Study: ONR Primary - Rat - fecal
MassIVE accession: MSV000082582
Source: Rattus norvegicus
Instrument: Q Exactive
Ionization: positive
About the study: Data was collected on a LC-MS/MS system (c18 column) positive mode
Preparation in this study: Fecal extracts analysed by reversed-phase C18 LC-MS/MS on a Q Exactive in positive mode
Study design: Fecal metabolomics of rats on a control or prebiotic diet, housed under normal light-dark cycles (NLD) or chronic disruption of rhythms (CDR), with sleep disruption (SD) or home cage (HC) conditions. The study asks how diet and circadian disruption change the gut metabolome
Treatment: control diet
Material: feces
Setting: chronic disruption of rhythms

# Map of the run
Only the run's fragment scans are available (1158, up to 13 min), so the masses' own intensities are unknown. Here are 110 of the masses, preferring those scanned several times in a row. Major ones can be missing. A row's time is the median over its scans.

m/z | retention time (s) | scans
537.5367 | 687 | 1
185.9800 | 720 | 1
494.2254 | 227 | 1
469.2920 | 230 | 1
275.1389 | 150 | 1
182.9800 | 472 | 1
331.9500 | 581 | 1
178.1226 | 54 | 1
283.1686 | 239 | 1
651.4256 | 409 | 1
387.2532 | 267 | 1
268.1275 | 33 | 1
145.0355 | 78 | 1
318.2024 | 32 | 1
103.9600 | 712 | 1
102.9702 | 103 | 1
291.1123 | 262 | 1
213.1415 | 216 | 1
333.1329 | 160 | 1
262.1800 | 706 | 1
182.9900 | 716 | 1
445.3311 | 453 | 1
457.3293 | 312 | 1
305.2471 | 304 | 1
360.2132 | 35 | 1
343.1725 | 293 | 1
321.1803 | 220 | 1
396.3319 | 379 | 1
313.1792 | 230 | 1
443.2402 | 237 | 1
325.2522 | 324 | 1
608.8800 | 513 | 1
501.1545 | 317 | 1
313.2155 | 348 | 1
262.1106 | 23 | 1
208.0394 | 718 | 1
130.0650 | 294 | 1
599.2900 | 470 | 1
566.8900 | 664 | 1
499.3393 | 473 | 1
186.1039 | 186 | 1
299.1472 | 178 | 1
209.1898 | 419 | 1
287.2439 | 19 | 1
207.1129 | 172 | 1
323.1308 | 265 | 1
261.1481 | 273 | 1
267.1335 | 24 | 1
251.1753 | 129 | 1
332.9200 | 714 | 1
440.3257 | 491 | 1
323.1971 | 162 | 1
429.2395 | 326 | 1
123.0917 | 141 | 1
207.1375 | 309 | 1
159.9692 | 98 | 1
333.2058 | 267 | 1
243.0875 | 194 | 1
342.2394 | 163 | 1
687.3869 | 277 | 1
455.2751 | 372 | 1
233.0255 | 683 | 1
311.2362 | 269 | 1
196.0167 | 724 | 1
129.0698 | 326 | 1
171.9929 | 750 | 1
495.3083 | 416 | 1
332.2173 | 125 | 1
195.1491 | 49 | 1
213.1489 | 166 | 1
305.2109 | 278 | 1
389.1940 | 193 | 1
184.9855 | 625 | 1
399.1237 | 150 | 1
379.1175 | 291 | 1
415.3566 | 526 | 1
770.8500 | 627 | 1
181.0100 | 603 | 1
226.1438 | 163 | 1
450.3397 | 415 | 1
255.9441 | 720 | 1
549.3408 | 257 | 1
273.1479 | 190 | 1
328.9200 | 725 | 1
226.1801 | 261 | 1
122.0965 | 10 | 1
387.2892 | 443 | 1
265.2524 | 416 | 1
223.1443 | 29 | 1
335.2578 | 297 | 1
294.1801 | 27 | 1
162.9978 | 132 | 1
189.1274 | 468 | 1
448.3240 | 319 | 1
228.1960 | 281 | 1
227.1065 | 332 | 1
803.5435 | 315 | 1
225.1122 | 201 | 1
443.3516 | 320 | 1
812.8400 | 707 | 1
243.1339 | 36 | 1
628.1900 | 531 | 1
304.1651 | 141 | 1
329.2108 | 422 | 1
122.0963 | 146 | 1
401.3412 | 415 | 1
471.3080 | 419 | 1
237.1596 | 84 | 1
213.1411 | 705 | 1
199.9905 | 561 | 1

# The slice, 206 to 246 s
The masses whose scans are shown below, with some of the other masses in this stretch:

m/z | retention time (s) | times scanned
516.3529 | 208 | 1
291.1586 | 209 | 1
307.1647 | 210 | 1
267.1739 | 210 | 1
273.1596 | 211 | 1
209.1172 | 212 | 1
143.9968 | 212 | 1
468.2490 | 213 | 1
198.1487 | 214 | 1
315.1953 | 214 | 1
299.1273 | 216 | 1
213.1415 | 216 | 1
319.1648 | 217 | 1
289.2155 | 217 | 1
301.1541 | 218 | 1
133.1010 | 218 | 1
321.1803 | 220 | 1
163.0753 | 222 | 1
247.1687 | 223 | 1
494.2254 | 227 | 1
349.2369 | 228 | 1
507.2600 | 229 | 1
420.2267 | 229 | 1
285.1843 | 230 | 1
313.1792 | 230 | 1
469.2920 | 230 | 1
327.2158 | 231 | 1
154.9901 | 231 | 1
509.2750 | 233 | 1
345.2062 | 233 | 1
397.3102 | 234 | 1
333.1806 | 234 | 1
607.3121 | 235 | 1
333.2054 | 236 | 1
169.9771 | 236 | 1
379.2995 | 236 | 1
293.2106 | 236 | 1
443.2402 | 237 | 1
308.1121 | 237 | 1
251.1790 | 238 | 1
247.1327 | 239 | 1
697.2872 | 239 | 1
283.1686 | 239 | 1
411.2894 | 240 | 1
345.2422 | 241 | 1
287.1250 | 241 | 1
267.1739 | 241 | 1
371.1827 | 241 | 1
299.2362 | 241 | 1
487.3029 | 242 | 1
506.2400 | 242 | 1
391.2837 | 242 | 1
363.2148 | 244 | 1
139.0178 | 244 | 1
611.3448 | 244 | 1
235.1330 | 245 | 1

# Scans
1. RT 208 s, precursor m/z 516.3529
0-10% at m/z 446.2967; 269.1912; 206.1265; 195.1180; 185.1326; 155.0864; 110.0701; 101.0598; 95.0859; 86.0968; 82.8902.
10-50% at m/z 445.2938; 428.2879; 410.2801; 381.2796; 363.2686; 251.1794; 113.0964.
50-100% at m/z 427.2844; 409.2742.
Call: Ion C27H50NO8+, likely [M+NH4]+ of C27H46O8; structure open. Class: Steroids and steroid derivatives.
Peaks: m/z 113.0964 C7H13O+; m/z 185.1326 C14H17+; m/z 195.1180 C15H15+; m/z 251.1794 C19H23+; m/z 269.1912 C19H25O+; m/z 381.2796 C26H37O2+; m/z 427.2844 C27H39O4+; m/z 445.2938 C27H41O5+

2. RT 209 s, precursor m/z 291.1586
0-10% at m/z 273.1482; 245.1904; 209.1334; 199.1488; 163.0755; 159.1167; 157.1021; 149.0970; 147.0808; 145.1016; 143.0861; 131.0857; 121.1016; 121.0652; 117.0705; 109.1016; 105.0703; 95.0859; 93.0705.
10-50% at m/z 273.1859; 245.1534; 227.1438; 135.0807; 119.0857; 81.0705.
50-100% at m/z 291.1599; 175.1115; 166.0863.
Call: Tentative composition C17H23O4+.
Peaks: m/z 81.0705 C6H9+; m/z 93.0705 C7H9+; m/z 95.0859 C7H11+; m/z 105.0703 C8H9+; m/z 109.1016 C8H13+; m/z 117.0705 C9H9+; m/z 119.0857 C9H11+; m/z 121.0652 C8H9O+; m/z 121.1016 C9H13+; m/z 131.0857 C10H11+; m/z 135.0807 C9H11O+; m/z 143.0861 C11H11+; m/z 145.1016 C11H13+; m/z 147.0808 C10H11O+; m/z 149.0970 C10H13O+; m/z 157.1021 C12H13+; m/z 159.1167 C12H15+; m/z 163.0755 C10H11O2+; m/z 175.1115 C12H15O+; m/z 199.1488 C15H19+ loss of C2H4O4; m/z 209.1334 C16H17+; m/z 227.1438 C16H19O+ loss of CH2O2 + H2O; m/z 245.1534 C16H21O2+ loss of CH2O2; m/z 273.1482 C17H21O3+ loss of H2O; m/z 291.1599 C17H23O4+ (precursor)

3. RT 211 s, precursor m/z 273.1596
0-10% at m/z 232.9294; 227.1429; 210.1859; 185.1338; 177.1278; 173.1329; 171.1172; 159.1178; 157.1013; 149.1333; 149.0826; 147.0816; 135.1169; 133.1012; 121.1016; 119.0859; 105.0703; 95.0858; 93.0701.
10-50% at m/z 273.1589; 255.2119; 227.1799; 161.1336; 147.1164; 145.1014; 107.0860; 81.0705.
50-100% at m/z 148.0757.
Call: Tentative composition C16H21N2O2+. This spectrum alone may not be enough to confirm it.
Peaks: m/z 81.0705 C6H9+; m/z 93.0701 C7H9+; m/z 95.0858 C7H11+; m/z 105.0703 C8H9+; m/z 107.0860 C8H11+; m/z 119.0859 C9H11+; m/z 121.1016 C9H13+; m/z 133.1012 C10H13+; m/z 135.1169 C10H15+; m/z 145.1014 C11H13+; m/z 147.1164 C11H15+; m/z 148.0757 C9H10NO+; m/z 159.1178 C12H15+; m/z 161.1336 C12H17+; m/z 173.1329 C13H17+; m/z 273.1589 C16H21N2O2+ (precursor)

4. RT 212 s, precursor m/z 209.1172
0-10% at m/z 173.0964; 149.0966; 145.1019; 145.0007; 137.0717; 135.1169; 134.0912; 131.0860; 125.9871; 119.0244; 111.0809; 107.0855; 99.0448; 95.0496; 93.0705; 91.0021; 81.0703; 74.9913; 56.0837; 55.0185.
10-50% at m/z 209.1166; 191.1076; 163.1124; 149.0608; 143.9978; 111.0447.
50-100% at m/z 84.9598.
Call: The ion is C12H17O3+. Much of the strong signal is not assigned to this ion.

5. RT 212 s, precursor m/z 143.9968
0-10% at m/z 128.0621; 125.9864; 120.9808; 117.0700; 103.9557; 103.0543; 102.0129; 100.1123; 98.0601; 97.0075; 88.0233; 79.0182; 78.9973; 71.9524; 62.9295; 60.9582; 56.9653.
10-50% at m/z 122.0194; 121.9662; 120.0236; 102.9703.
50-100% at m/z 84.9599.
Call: Likely inorganic or metal-containing ion. This scan alone may not settle the call.

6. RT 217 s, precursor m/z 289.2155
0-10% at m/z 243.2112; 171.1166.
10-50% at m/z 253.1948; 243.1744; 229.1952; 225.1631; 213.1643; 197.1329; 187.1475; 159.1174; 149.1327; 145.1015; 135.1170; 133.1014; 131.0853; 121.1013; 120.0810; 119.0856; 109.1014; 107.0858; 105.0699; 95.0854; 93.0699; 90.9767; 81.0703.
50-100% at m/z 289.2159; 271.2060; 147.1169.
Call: [M+H]+ of C19H28O2. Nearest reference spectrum androstanedione, C12CCC3CC(=O)CCC3(C)C1CCC1(C)C(=O)CCC21; the fit is partial, so an isomer is as likely. The spectrum does not separate it from Dehydroepiandrosterone (CC12CCC3C(CC=C4CC(O)CCC43C)C1CCC2=O). Compound class: Steroids and steroid derivatives.
Peaks: m/z 81.0703 C6H9+; m/z 93.0699 C7H9+; m/z 95.0854 C7H11+; m/z 105.0699 C8H9+; m/z 107.0858 C8H11+; m/z 109.1014 C8H13+; m/z 119.0856 C9H11+; m/z 121.1013 C9H13+; m/z 131.0853 C10H11+; m/z 133.1014 C10H13+; m/z 135.1170 C10H15+; m/z 145.1015 C11H13+; m/z 147.1169 C11H15+; m/z 149.1327 C11H17+; m/z 159.1174 C12H15+; m/z 171.1166 C13H15+; m/z 213.1643 C16H21+ loss of C3H8O2; m/z 225.1631 C17H21+; m/z 229.1952 C17H25+ loss of C2H4O2; m/z 253.1948 C19H25+ loss of 2 H2O; m/z 271.2060 C19H27O+ loss of H2O; m/z 289.2159 C19H29O2+ (precursor)

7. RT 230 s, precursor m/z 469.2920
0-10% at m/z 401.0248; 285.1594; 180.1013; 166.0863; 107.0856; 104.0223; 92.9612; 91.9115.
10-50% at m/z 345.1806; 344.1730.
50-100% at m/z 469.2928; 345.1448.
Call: The ion is C27H42NaO5+. This ion alone may not settle the call. Much of the strong signal is not assigned to this ion.

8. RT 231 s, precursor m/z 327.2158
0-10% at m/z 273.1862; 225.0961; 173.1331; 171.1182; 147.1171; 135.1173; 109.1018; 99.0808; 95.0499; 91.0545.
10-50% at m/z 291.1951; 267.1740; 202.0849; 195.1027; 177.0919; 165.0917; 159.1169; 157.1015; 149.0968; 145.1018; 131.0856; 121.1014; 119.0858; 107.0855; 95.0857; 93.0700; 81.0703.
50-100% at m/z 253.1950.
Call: Tentative composition C18H31O5+. This scan alone may not settle the call.
Peaks: m/z 81.0703 C6H9+; m/z 91.0545 C7H7+; m/z 93.0700 C7H9+; m/z 95.0499 C6H7O+; m/z 95.0857 C7H11+; m/z 99.0808 C6H11O+; m/z 107.0855 C8H11+; m/z 109.1018 C8H13+; m/z 119.0858 C9H11+; m/z 121.1014 C9H13+; m/z 131.0856 C10H11+; m/z 135.1173 C10H15+; m/z 145.1018 C11H13+; m/z 147.1171 C11H15+; m/z 149.0968 C10H13O+; m/z 157.1015 C12H13+; m/z 159.1169 C12H15+; m/z 165.0917 C10H13O2+; m/z 173.1331 C13H17+; m/z 177.0919 C11H13O2+; m/z 195.1027 C11H15O3+; m/z 273.1862 C18H25O2+ loss of 3 H2O; m/z 291.1951 C18H27O3+ loss of 2 H2O

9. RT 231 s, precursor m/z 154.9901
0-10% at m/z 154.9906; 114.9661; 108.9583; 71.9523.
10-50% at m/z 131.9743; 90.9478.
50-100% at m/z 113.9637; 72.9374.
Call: Likely inorganic or metal-containing ion.

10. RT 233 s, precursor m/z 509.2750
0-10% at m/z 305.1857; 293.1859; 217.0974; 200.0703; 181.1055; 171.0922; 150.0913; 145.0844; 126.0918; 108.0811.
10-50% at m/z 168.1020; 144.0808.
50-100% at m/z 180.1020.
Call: Small ions: 144.0808 C10H10N+. Ranked ion formulas (unconfirmed): C28H37N4O5+, score 0.11.

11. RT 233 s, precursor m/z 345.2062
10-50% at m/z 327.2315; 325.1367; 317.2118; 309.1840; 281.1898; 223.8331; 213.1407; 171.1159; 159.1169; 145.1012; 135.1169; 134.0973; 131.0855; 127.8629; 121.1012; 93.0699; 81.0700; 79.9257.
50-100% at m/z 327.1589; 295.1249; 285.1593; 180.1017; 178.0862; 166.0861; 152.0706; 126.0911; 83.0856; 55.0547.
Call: The ion is C21H29O4+. This scan alone may not settle the call.

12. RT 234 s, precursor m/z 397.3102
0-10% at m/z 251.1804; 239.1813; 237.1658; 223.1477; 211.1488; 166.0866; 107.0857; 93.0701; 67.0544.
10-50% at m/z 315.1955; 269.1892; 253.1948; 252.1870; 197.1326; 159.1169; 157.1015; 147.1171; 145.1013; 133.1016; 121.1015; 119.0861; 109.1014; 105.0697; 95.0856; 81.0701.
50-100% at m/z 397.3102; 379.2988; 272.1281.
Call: The ion is C27H41O2+.
Peaks: m/z 67.0544 C5H7+; m/z 81.0701 C6H9+; m/z 93.0701 C7H9+; m/z 95.0856 C7H11+; m/z 105.0697 C8H9+; m/z 107.0857 C8H11+; m/z 109.1014 C8H13+; m/z 119.0861 C9H11+; m/z 121.1015 C9H13+; m/z 133.1016 C10H13+; m/z 145.1013 C11H13+; m/z 147.1171 C11H15+; m/z 157.1015 C12H13+; m/z 159.1169 C12H15+; m/z 197.1326 C15H17+; m/z 211.1488 C16H19+; m/z 223.1477 C17H19+; m/z 251.1804 C19H23+; m/z 252.1870 C19H24+•; m/z 253.1948 C19H25+; m/z 269.1892 C19H25O+; m/z 379.2988 C27H39O+ loss of H2O; m/z 397.3102 C27H41O2+ (precursor)

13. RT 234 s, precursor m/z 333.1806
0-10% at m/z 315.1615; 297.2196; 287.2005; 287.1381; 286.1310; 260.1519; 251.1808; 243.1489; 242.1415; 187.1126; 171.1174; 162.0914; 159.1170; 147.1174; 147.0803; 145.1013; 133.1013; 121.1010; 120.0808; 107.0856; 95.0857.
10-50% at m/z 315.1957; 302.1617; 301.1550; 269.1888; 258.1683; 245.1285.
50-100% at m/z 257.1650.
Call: Ion C18H25N2O4+, likely [M+H]+ of C18H24N2O4; structure open.
Peaks: m/z 107.0856 C8H11+; m/z 120.0808 C8H10N+; m/z 121.1010 C9H13+; m/z 133.1013 C10H13+; m/z 145.1013 C11H13+; m/z 147.0803 C10H11O+; m/z 159.1170 C12H15+; m/z 243.1489 C15H19N2O+ loss of C3H6O3; m/z 245.1285 C14H17N2O2+ loss of C4H8O2; m/z 257.1650 C16H21N2O+ loss of C2H4O3; m/z 301.1550 C17H21N2O3+ loss of CH4O; m/z 302.1617 C17H22N2O3+•

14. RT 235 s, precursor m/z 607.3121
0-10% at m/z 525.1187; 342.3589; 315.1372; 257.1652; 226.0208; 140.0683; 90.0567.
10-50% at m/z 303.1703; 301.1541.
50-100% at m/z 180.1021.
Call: Ion C33H43N4O7+, likely [M+H]+ of C33H42N4O7; structure open.
Peaks: m/z 180.1021 C10H14NO2+; m/z 257.1652 C16H21N2O+; m/z 301.1541 C17H21N2O3+; m/z 303.1703 C17H23N2O3+

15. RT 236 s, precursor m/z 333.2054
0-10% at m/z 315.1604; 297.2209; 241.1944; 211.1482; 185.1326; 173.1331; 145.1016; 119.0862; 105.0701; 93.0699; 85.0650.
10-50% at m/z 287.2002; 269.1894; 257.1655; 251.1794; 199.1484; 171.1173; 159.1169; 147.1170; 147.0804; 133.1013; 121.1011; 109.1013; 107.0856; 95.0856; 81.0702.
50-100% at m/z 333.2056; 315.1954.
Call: Tentatively CC(C)(O)c1ccc2c(c1)C(O)CC1C(C)(C(=O)O)CCCC21C (C20H28O4, [M+H]+).
Chance of each structure for C20H28O4 [M+H]+: CC(C)(O)c1ccc2c(c1)C(O)CC1C(C)(C(=O)O)CCCC21C, p=0.55; CC12CCC3C4(C)CCCC5(C)C(=O)OC(C54)C(O)C3(CC1=O)C2, p=0.06; CC1(C(=O)O)CCCC2(C)C3CCC4(O)CC3(C=C4C=O)CCC12, p=0.06; C=C1C(=O)C23CCC4C(C)(C(=O)O)CCCC4(C)C2C(O)CC1C3, p=0.05; C=C1C(=O)C23CCC4C(C)(C(=O)O)CCCC4(C)C2CCC1(O)C3, p=0.05; not listed, p=0.23
Peaks: m/z 81.0702 C6H9+; m/z 85.0650 C5H9O+; m/z 93.0699 C7H9+; m/z 95.0856 C7H11+; m/z 105.0701 C8H9+; m/z 107.0856 C8H11+; m/z 109.1013 C8H13+; m/z 119.0862 C9H11+; m/z 121.1011 C9H13+; m/z 133.1013 C10H13+; m/z 145.1016 C11H13+; m/z 147.0804 C10H11O+; m/z 147.1170 C11H15+; m/z 159.1169 C12H15+; m/z 171.1173 C13H15+; m/z 173.1331 C13H17+; m/z 185.1326 C14H17+; m/z 199.1484 C15H19+; m/z 211.1482 C16H19+; m/z 241.1944 C18H25+ loss of C2H4O4; m/z 251.1794 C19H23+; m/z 269.1894 C19H25O+ loss of CH2O2 + H2O; m/z 287.2002 C19H27O2+ loss of CH2O2; m/z 315.1954 C20H27O3+ loss of H2O; m/z 333.2056 C20H29O4+ (precursor)

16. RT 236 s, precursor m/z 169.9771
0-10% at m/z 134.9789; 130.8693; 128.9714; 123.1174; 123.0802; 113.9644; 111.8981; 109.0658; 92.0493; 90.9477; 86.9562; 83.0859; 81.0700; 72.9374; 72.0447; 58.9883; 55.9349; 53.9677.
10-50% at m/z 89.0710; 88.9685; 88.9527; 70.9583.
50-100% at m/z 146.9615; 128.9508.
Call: Likely inorganic or metal-containing ion.

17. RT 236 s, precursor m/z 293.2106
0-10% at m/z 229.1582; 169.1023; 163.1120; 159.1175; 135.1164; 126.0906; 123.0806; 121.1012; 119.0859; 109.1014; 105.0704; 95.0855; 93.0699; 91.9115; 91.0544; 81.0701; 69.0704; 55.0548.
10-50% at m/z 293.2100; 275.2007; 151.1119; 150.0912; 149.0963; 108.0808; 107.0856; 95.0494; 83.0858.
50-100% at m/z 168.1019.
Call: The ion is C18H29O3+.

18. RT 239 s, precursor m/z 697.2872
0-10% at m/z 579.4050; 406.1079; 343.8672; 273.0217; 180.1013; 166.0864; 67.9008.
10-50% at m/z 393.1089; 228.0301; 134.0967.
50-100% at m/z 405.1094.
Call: Small ions: 134.0967 C9H12N+. Ranked ion formulas (unconfirmed): C38H41N4O9+, score 0.08.

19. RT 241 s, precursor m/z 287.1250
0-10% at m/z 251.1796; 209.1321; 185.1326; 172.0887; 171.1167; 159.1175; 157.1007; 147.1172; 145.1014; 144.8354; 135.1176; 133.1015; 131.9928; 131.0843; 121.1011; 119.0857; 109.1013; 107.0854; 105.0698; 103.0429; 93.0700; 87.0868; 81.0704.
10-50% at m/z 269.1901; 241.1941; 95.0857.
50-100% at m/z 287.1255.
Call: Ion C15H20NaO4+, likely [M+Na]+ of C15H20O4; structure open.
Peaks: m/z 81.0704 C6H9+; m/z 93.0700 C7H9+; m/z 95.0857 C7H11+; m/z 105.0698 C8H9+; m/z 107.0854 C8H11+; m/z 109.1013 C8H13+; m/z 119.0857 C9H11+; m/z 121.1011 C9H13+; m/z 133.1015 C10H13+; m/z 135.1176 C10H15+; m/z 145.1014 C11H13+; m/z 147.1172 C11H15+; m/z 157.1007 C12H13+; m/z 159.1175 C12H15+; m/z 171.1167 C13H15+; m/z 172.0887 C12H12O+•; m/z 185.1326 C14H17+; m/z 287.1255 C15H20NaO4+ (precursor)

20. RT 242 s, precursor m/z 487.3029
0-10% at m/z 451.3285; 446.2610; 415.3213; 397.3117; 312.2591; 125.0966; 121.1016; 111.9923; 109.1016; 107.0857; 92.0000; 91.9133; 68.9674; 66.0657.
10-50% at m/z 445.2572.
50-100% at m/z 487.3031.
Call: Tentative composition C27H44NaO6+.
Peaks: m/z 107.0857 C8H11+; m/z 109.1016 C8H13+; m/z 121.1016 C9H13+; m/z 125.0966 C8H13O+; m/z 445.2572 C24H38NaO6+ loss of C3H6; m/z 487.3031 C27H44NaO6+ (precursor)

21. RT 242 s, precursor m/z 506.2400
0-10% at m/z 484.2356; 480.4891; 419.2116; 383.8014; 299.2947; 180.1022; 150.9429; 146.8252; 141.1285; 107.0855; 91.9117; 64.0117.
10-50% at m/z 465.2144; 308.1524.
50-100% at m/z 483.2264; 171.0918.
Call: Small ions: 171.0918 C11H11N2+, 107.0855 C8H11+.

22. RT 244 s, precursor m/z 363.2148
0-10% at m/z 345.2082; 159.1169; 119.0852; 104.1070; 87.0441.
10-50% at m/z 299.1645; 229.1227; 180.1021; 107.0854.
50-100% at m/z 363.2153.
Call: Tentative composition C21H31O5+. This scan alone may not settle the call.
Chance of each structure for C21H30O5 [M+H]+: Poststerone, CC(=O)C1CCC2(O)C3=CC(=O)C4CC(O)C(O)CC4(C)C3CCC12C, p=0.11; 5beta-Dihydroaldosterone, CC12CCC(=O)CC1CCC1C2C(O)CC2(C=O)C(C(=O)CO)CCC12, p=0.04; not listed, p=0.85
Peaks: m/z 87.0441 C4H7O2+; m/z 107.0854 C8H11+; m/z 119.0852 C9H11+; m/z 159.1169 C12H15+; m/z 229.1227 C15H17O2+; m/z 299.1645 C19H23O3+; m/z 363.2153 C21H31O5+ (precursor)

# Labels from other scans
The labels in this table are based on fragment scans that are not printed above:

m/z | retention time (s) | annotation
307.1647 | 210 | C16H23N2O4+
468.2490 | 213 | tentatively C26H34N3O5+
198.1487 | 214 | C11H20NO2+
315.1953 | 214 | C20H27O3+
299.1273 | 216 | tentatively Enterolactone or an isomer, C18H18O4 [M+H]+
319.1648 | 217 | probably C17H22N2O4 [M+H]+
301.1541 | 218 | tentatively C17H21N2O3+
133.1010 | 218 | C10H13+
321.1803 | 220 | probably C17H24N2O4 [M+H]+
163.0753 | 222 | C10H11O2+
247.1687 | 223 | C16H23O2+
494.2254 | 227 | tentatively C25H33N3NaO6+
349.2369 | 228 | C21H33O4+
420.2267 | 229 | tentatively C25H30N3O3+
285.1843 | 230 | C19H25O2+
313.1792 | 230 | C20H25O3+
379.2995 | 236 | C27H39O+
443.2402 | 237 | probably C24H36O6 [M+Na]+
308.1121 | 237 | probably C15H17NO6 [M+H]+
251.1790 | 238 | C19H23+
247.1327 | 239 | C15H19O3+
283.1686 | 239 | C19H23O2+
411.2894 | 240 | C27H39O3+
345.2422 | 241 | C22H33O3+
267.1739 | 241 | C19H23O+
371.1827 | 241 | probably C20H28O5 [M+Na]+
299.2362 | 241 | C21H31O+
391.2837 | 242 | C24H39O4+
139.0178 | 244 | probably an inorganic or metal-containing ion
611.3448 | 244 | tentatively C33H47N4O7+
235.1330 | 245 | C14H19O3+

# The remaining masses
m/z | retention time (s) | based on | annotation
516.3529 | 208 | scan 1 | probably C27H46O8 [M+NH4]+
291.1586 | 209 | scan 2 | tentatively C17H23O4+
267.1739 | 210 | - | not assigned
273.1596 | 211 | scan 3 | tentatively C16H21N2O2+
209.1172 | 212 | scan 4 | probably C12H17O3+ (the spectrum may be mixed)
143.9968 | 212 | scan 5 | probably an inorganic or metal-containing ion
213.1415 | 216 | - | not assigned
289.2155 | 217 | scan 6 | tentatively androstanedione or an isomer, C19H28O2 [M+H]+
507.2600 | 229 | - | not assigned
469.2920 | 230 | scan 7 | probably C27H42NaO5+ (the spectrum may be mixed)
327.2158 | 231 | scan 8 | tentatively C18H31O5+
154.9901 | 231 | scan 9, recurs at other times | probably an inorganic or metal-containing ion (perhaps background, or a peak's tail)
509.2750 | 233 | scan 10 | not assigned
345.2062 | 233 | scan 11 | probably C21H29O4+
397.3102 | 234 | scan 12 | C27H41O2+
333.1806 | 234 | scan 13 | probably C18H24N2O4 [M+H]+
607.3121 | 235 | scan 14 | probably C33H42N4O7 [M+H]+
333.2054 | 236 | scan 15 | tentatively CC(C)(O)c1ccc2c(c1)C(O)CC1C(C)(C(=O)O)CCCC21C, C20H28O4 [M+H]+
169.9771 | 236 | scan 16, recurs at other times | probably an inorganic or metal-containing ion (perhaps background, or a peak's tail)
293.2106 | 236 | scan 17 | probably C18H29O3+
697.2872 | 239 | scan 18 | not assigned
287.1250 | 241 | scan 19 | probably C15H20O4 [M+Na]+
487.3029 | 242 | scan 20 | tentatively C27H44NaO6+
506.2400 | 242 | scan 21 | not assigned
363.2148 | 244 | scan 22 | tentatively C21H31O5+